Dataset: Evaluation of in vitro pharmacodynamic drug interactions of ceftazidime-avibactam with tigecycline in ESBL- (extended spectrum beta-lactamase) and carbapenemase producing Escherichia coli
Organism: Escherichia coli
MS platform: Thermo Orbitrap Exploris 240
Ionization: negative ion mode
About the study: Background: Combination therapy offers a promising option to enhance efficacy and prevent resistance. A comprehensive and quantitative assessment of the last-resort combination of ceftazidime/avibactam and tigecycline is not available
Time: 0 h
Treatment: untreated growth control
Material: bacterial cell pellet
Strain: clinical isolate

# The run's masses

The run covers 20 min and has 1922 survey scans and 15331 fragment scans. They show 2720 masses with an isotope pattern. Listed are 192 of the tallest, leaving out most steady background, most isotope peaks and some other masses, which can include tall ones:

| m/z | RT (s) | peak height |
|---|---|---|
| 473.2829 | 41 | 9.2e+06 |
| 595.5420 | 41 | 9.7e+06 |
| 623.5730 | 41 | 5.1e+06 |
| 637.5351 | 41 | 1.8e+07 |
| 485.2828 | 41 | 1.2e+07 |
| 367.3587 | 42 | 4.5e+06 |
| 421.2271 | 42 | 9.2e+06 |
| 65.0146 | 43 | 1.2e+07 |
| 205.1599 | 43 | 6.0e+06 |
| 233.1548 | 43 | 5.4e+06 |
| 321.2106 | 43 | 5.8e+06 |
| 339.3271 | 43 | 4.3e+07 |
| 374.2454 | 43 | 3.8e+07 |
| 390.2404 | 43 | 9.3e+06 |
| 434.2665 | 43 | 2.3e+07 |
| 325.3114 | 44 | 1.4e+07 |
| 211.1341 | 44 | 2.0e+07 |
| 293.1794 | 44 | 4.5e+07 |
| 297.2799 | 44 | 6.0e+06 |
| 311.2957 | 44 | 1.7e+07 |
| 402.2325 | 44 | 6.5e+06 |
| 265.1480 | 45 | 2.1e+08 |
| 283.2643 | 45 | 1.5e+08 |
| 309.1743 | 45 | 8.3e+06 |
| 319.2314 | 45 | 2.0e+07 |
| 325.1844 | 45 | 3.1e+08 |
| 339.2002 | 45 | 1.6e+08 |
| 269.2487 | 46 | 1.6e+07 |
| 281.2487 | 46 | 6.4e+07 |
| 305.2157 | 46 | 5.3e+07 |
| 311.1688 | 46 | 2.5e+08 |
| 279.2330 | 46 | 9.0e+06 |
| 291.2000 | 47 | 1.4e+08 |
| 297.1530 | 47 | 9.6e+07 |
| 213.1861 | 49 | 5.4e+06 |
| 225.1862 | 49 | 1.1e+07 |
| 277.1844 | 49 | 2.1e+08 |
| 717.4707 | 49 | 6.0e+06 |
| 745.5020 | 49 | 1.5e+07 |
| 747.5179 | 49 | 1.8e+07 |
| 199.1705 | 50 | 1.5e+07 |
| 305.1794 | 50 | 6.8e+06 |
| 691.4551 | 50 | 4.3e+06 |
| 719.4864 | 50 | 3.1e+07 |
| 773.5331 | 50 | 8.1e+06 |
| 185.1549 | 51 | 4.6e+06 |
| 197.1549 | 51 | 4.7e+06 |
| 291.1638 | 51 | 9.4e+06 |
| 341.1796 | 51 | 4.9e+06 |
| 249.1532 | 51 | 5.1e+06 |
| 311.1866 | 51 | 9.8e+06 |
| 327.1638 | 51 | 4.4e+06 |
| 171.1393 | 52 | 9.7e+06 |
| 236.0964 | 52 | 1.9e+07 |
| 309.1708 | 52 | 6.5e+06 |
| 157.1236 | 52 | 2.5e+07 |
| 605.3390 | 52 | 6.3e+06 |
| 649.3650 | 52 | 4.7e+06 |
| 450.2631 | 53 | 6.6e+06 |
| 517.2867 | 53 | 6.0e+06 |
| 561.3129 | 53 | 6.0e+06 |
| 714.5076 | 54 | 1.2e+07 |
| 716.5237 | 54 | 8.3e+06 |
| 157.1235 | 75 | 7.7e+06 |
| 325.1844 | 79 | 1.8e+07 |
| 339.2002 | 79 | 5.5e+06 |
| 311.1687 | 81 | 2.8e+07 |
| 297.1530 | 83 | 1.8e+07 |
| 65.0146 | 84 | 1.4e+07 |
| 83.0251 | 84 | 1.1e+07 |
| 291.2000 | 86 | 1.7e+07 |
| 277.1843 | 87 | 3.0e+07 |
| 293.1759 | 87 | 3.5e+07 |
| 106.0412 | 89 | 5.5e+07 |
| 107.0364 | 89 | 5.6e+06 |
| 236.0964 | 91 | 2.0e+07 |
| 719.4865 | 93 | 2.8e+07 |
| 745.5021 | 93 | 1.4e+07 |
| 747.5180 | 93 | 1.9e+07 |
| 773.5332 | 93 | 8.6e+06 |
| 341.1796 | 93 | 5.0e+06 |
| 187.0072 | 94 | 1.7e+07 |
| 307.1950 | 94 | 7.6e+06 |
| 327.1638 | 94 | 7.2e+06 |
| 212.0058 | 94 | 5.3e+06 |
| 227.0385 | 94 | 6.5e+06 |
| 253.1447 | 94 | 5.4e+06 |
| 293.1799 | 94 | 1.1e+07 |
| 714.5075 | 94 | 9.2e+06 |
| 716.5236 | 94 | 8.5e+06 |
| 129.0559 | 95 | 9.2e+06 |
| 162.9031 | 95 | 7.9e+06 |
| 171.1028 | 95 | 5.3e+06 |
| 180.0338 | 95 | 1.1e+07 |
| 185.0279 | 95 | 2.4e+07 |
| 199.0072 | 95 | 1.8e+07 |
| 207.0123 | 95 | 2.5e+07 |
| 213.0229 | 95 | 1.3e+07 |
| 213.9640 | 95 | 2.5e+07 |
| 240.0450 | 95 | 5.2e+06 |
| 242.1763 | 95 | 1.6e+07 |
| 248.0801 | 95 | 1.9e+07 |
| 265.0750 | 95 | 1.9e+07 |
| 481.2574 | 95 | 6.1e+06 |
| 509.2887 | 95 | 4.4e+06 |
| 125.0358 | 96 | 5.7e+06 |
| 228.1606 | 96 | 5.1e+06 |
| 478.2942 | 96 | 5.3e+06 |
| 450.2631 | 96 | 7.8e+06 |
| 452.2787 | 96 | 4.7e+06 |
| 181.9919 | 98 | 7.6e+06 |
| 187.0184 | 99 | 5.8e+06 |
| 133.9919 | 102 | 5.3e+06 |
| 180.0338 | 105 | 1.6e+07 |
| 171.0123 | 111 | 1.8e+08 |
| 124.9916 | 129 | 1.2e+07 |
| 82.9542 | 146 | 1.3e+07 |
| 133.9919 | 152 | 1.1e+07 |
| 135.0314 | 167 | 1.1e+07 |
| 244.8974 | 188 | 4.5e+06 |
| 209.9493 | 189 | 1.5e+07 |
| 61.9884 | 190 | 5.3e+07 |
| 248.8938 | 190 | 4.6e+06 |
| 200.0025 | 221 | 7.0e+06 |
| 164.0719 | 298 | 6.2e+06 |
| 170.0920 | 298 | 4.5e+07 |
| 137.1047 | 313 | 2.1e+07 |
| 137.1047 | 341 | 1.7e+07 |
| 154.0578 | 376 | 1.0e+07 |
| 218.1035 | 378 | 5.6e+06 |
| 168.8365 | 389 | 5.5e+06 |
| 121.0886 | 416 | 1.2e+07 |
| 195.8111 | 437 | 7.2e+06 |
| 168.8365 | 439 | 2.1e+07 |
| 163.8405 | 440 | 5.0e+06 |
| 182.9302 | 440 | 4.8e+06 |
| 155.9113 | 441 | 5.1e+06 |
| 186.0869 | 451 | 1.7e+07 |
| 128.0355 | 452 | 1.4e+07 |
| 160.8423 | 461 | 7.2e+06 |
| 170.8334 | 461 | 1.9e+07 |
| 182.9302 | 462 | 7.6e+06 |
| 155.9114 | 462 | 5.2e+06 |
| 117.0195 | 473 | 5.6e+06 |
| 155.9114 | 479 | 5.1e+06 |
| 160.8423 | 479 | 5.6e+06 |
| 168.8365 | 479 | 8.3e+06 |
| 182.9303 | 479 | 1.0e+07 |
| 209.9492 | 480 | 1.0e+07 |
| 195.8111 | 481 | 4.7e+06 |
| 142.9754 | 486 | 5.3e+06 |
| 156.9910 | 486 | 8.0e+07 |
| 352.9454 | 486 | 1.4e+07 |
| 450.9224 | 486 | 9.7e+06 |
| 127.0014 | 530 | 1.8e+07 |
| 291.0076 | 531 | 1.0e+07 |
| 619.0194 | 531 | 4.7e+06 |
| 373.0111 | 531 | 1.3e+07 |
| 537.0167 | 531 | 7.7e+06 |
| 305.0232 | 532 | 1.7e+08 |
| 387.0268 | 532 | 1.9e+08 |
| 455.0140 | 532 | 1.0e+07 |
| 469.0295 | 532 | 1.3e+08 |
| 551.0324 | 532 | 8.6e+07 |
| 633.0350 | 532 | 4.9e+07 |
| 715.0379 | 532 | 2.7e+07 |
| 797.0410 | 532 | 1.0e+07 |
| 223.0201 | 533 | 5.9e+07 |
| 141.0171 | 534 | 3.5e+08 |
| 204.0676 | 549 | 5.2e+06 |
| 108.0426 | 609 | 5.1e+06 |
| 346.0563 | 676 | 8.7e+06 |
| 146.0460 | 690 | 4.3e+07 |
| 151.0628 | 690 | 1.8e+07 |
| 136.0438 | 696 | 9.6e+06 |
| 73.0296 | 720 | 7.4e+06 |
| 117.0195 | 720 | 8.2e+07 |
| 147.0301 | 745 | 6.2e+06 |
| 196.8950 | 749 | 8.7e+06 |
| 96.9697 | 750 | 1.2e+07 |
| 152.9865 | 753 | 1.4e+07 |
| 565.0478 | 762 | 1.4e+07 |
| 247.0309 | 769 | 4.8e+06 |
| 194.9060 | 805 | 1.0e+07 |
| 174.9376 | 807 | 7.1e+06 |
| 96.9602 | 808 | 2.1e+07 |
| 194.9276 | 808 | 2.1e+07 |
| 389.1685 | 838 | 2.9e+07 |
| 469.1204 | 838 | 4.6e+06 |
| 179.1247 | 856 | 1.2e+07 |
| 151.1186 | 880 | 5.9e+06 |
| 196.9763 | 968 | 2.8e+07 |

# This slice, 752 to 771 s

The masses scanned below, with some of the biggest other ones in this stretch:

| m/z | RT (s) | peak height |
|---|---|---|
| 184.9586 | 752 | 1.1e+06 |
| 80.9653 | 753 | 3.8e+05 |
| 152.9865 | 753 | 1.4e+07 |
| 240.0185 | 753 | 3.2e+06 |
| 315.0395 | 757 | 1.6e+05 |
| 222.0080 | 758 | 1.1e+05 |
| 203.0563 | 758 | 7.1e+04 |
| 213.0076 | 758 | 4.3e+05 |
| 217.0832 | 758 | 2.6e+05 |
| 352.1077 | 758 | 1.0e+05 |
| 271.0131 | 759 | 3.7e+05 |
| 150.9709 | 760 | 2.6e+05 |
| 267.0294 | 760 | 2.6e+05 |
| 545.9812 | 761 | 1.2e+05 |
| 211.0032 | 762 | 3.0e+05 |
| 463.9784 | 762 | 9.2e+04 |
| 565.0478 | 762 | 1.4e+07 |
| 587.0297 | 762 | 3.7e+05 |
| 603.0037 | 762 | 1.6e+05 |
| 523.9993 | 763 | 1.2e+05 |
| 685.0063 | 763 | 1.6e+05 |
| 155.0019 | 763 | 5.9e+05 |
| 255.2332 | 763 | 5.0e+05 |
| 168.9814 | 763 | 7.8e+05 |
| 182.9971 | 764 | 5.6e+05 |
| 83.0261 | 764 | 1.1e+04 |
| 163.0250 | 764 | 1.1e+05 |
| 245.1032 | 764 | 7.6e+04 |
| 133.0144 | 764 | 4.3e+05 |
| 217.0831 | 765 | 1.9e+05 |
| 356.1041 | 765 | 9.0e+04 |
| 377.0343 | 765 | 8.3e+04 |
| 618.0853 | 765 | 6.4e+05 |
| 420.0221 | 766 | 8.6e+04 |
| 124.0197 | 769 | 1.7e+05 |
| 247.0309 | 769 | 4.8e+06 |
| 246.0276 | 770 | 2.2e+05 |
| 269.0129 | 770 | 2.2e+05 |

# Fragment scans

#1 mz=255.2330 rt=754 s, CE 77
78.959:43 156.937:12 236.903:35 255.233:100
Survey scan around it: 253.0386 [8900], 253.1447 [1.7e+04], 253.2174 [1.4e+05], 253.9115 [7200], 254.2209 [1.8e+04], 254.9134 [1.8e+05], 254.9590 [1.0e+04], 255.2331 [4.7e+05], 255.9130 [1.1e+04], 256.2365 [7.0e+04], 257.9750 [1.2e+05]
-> Tentative composition C16H31O2-.

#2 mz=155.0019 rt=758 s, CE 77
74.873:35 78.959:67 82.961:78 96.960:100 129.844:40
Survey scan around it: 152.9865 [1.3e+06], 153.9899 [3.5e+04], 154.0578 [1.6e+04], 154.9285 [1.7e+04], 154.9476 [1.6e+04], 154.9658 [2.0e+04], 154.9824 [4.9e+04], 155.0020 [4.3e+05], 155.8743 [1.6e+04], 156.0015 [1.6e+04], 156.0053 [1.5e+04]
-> Tentative composition C3H7O5S-. Much of the strong signal is not assigned to this ion.

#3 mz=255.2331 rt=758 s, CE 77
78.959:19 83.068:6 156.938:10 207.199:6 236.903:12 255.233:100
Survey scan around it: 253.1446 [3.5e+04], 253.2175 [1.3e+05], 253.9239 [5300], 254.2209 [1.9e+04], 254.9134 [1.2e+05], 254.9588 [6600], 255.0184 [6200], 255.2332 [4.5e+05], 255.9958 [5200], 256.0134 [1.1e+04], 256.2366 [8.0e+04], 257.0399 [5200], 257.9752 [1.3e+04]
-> Ion formula C16H31O2-; adduct and structure open.

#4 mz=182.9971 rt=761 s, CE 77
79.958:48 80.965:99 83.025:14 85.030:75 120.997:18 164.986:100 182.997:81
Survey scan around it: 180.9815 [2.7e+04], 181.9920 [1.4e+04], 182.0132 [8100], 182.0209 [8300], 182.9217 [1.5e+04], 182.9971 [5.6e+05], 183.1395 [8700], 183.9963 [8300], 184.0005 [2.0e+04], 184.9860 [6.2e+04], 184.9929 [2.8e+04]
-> Ion C4H7O6S-, likely [M-H]- of C4H8O6S; structure open. Estimated probability 0.98.
Assigned peaks:
- 80.965: HO3S-
- 85.030: C4H5O2- (loss of H2O4S)
- 120.997: C3H5O3S- (loss of CH2O3)
- 164.986: C4H5O5S- (loss of H2O)
- 182.997: C4H7O6S- precursor
Candidates for C4H8O6S [M-H]-, with the chance of each:
- 3-hydroxy-4-sulfobutanoic acid, O=C(O)CC(O)CS(=O)(=O)O (19%)
- 2-hydroxy-4-sulfobutanoic acid, O=C(O)C(O)CCS(=O)(=O)O (18%)
- O=C(O)CCC(O)S(=O)(=O)O (in silico) (6%)
- 2-hydroxy-2-methyl-3-sulfopropanoic acid, CC(O)(CS(=O)(=O)O)C(=O)O (4%)
- not listed (53%)

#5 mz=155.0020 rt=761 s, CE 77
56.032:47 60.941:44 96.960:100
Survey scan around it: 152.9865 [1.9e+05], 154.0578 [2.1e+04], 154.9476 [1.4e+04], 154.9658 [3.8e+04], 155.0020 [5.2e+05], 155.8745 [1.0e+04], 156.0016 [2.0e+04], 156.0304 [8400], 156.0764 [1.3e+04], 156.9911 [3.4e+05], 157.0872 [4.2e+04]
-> Ion C3H7O5S-, likely [M-H]- of C3H8O5S; structure open. Estimated probability 0.87.
Assigned peaks:
- 96.960: HO4S- (loss of C3H6O)

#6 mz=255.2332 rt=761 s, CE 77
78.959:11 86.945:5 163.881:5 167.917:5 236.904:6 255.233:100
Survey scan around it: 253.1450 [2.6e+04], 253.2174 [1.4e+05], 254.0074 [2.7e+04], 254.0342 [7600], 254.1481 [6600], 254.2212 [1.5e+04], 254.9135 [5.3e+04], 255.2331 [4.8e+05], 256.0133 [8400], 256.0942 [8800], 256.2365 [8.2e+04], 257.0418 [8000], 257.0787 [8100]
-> Ion formula C16H31O2-; adduct and structure open.

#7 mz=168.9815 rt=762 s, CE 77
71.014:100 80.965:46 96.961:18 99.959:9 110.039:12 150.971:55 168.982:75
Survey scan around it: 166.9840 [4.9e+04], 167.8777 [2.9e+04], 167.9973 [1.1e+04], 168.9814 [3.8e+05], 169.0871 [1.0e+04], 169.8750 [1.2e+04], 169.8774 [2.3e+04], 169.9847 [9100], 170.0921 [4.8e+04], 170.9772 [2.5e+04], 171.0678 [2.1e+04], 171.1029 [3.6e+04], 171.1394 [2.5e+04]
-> [M-H]- of C3H6O6S, probably 3-sulfolactic acid, O=C(O)C(O)CS(=O)(=O)O. Estimated probability 0.76.
Assigned peaks:
- 71.014: C3H3O2- (loss of H2O4S)
- 80.965: HO3S- (loss of C3H4O3)
- 96.961: HO4S- (loss of C3H4O2)
- 150.971: C3H3O5S- (loss of H2O)
- 168.982: C3H5O6S- precursor
Candidates for C3H6O6S [M-H]-, with the chance of each:
- 3-sulfolactic acid, O=C(O)C(O)CS(=O)(=O)O (76%)
- not listed (24%)

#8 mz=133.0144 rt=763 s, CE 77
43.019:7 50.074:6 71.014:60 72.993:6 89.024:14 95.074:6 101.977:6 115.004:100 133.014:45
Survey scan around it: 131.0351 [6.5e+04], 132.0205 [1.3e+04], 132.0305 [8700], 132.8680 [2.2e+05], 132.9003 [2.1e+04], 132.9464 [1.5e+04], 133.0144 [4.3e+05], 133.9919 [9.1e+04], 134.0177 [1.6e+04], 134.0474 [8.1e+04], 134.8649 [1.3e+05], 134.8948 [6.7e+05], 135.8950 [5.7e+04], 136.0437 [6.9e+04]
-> Level 2: Malic acid | C4H6O5 | [M-H]- | O=C(O)CC(O)C(=O)O. Compound class: Organic acids and derivatives / Hydroxy acids and derivatives.
Assigned peaks:
- 43.019: C2H3O- (loss of C2H2O4)
- 71.014: C3H3O2- (loss of CH2O3)
- 72.993: C2HO3- (loss of C2H4O2)
- 89.024: C3H5O3- (loss of CO2)
- 115.004: C4H3O4- (loss of H2O)
- 133.014: C4H5O5- precursor

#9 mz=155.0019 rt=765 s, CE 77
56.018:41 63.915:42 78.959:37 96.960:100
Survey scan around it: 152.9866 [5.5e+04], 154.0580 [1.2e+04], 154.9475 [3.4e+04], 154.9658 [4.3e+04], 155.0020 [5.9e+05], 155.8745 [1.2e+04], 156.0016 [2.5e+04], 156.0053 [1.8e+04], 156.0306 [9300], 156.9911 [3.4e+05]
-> Ion C3H7O5S-, likely [M-H]- of C3H8O5S; structure open.

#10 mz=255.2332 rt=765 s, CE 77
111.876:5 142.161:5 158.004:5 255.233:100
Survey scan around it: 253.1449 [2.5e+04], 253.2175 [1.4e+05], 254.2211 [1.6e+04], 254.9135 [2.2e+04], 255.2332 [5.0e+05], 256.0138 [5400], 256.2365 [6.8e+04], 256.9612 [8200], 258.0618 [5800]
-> Tentative composition C16H31O2-.

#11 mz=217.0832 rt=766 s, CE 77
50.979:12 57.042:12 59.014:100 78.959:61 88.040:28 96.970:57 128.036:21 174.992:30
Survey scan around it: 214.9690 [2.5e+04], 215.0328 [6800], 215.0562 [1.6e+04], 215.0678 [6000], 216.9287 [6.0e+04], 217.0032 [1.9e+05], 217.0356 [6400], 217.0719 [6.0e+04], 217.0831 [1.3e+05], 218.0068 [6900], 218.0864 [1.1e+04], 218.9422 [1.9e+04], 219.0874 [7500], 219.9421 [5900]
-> Ion formula C8H13N2O5-; adduct and structure open. Much of the strong signal is not assigned to this ion. The spectrum may be mixed.

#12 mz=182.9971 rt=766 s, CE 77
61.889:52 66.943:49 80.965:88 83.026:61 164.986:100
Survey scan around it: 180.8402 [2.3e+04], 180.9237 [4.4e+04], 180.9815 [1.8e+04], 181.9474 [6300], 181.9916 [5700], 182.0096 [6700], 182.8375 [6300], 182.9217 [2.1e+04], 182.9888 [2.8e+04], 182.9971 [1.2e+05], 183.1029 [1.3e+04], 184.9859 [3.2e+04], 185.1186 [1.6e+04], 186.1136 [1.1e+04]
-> Tentative composition C4H7O6S-. Estimated probability 0.89.
Assigned peaks:
- 80.965: HO3S-
- 164.986: C4H5O5S- (loss of H2O)

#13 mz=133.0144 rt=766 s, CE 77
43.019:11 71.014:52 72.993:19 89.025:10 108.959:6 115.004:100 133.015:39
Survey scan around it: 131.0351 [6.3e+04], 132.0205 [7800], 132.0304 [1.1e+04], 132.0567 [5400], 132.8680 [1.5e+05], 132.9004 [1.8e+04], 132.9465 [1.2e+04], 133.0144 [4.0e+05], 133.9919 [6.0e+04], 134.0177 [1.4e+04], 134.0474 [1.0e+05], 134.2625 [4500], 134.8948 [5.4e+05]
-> Neutral formula C4H6O5 ([M-H]-); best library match Malic acid, SMILES O=C(O)CC(O)C(=O)O. (Organic acids and derivatives > Hydroxy acids and derivatives).
Assigned peaks:
- 43.019: C2H3O- (loss of C2H2O4)
- 71.014: C3H3O2- (loss of CH2O3)
- 72.993: C2HO3- (loss of C2H4O2)
- 89.025: C3H5O3- (loss of CO2)
- 115.004: C4H3O4- (loss of H2O)
- 133.015: C4H5O5- precursor

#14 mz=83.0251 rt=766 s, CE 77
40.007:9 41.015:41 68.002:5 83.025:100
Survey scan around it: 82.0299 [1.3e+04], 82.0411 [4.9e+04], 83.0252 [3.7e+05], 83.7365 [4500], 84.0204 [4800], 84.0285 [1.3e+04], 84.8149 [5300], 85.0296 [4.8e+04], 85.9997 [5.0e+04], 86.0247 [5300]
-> Ion C3H3N2O-, likely [M-H]- of C3H4N2O; structure open. Estimated probability 0.99.
Assigned peaks:
- 68.002: C2N2O-•
- 83.025: C3H3N2O- precursor
Candidates for C3H4N2O [M-H]-, with the chance of each:
- N-cyanoacetamide, CC(=O)NC#N (43%)
- not listed (57%)

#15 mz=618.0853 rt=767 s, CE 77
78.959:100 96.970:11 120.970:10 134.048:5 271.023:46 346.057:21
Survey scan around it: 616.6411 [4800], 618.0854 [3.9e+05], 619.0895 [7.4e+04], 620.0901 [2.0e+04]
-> Ion formula C17H26N5O16P2-; adduct and structure open. Estimated probability 1.00. Likely class: Purine nucleotides.
Assigned peaks:
- 78.959: O3P-
- 96.970: H2O4P-
- 120.970: C2H2O4P-
- 134.048: C5H4N5-

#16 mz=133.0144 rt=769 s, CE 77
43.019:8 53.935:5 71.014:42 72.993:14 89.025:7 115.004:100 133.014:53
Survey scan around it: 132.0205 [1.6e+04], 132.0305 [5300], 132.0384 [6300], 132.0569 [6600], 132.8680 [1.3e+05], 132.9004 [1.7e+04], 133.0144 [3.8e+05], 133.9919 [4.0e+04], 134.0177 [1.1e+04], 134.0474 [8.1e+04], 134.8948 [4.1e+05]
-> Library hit: Malic acid; C4H6O5; [M-H]-; O=C(O)CC(O)C(=O)O. (Hydroxy acids and derivatives).
Assigned peaks:
- 43.019: C2H3O- (loss of C2H2O4)
- 71.014: C3H3O2- (loss of CH2O3)
- 72.993: C2HO3- (loss of C2H4O2)
- 89.025: C3H5O3- (loss of CO2)
- 115.004: C4H3O4- (loss of H2O)
- 133.014: C4H5O5- precursor

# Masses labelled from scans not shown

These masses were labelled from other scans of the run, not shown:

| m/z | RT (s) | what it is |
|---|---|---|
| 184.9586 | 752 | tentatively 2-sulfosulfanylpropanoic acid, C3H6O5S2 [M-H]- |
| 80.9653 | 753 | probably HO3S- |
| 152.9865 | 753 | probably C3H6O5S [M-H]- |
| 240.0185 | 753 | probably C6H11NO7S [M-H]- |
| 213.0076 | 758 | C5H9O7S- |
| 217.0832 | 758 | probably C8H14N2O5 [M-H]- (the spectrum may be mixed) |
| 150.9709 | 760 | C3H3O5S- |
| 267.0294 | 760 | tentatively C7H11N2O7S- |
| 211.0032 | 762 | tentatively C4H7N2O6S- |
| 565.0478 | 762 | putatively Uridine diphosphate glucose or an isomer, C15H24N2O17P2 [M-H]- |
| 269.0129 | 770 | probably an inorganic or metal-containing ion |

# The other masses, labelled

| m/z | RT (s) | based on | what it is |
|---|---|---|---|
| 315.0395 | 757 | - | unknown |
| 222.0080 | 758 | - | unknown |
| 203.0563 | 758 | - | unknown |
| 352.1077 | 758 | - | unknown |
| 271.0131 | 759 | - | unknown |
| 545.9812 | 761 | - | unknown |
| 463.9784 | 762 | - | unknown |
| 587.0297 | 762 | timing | probably [M+Na-2H]- of the molecule that gives 565.0478 (putatively Uridine diphosphate glucose or an isomer) |
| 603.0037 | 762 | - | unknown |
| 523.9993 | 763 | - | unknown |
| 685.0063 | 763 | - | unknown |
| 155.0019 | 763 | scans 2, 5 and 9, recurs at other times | probably C3H8O5S [M-H]- (perhaps background, or a peak's tail) |
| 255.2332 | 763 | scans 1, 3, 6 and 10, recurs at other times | tentatively C16H31O2- (perhaps background, or a peak's tail) |
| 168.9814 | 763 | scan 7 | likely 3-sulfolactic acid, C3H6O6S [M-H]- |
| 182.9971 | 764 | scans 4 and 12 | probably C4H8O6S [M-H]- |
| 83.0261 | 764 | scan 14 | probably C3H4N2O [M-H]- |
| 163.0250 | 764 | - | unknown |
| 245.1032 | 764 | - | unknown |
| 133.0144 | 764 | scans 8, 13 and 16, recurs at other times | putatively Malic acid, C4H6O5 [M-H]- (perhaps background, or a peak's tail) |
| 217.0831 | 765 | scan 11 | probably C8H13N2O5- (the spectrum may be mixed) |
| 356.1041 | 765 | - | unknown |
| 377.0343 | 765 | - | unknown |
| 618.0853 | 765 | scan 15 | C17H26N5O16P2- |
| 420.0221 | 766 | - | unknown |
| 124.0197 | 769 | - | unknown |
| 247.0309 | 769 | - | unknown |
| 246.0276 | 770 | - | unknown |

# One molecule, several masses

- At 762 s, 2 masses probably come from one molecule, putatively Uridine diphosphate glucose or an isomer (C15H24N2O17P2): 565.0478 [M-H]- and 587.0297 [M+Na-2H]-.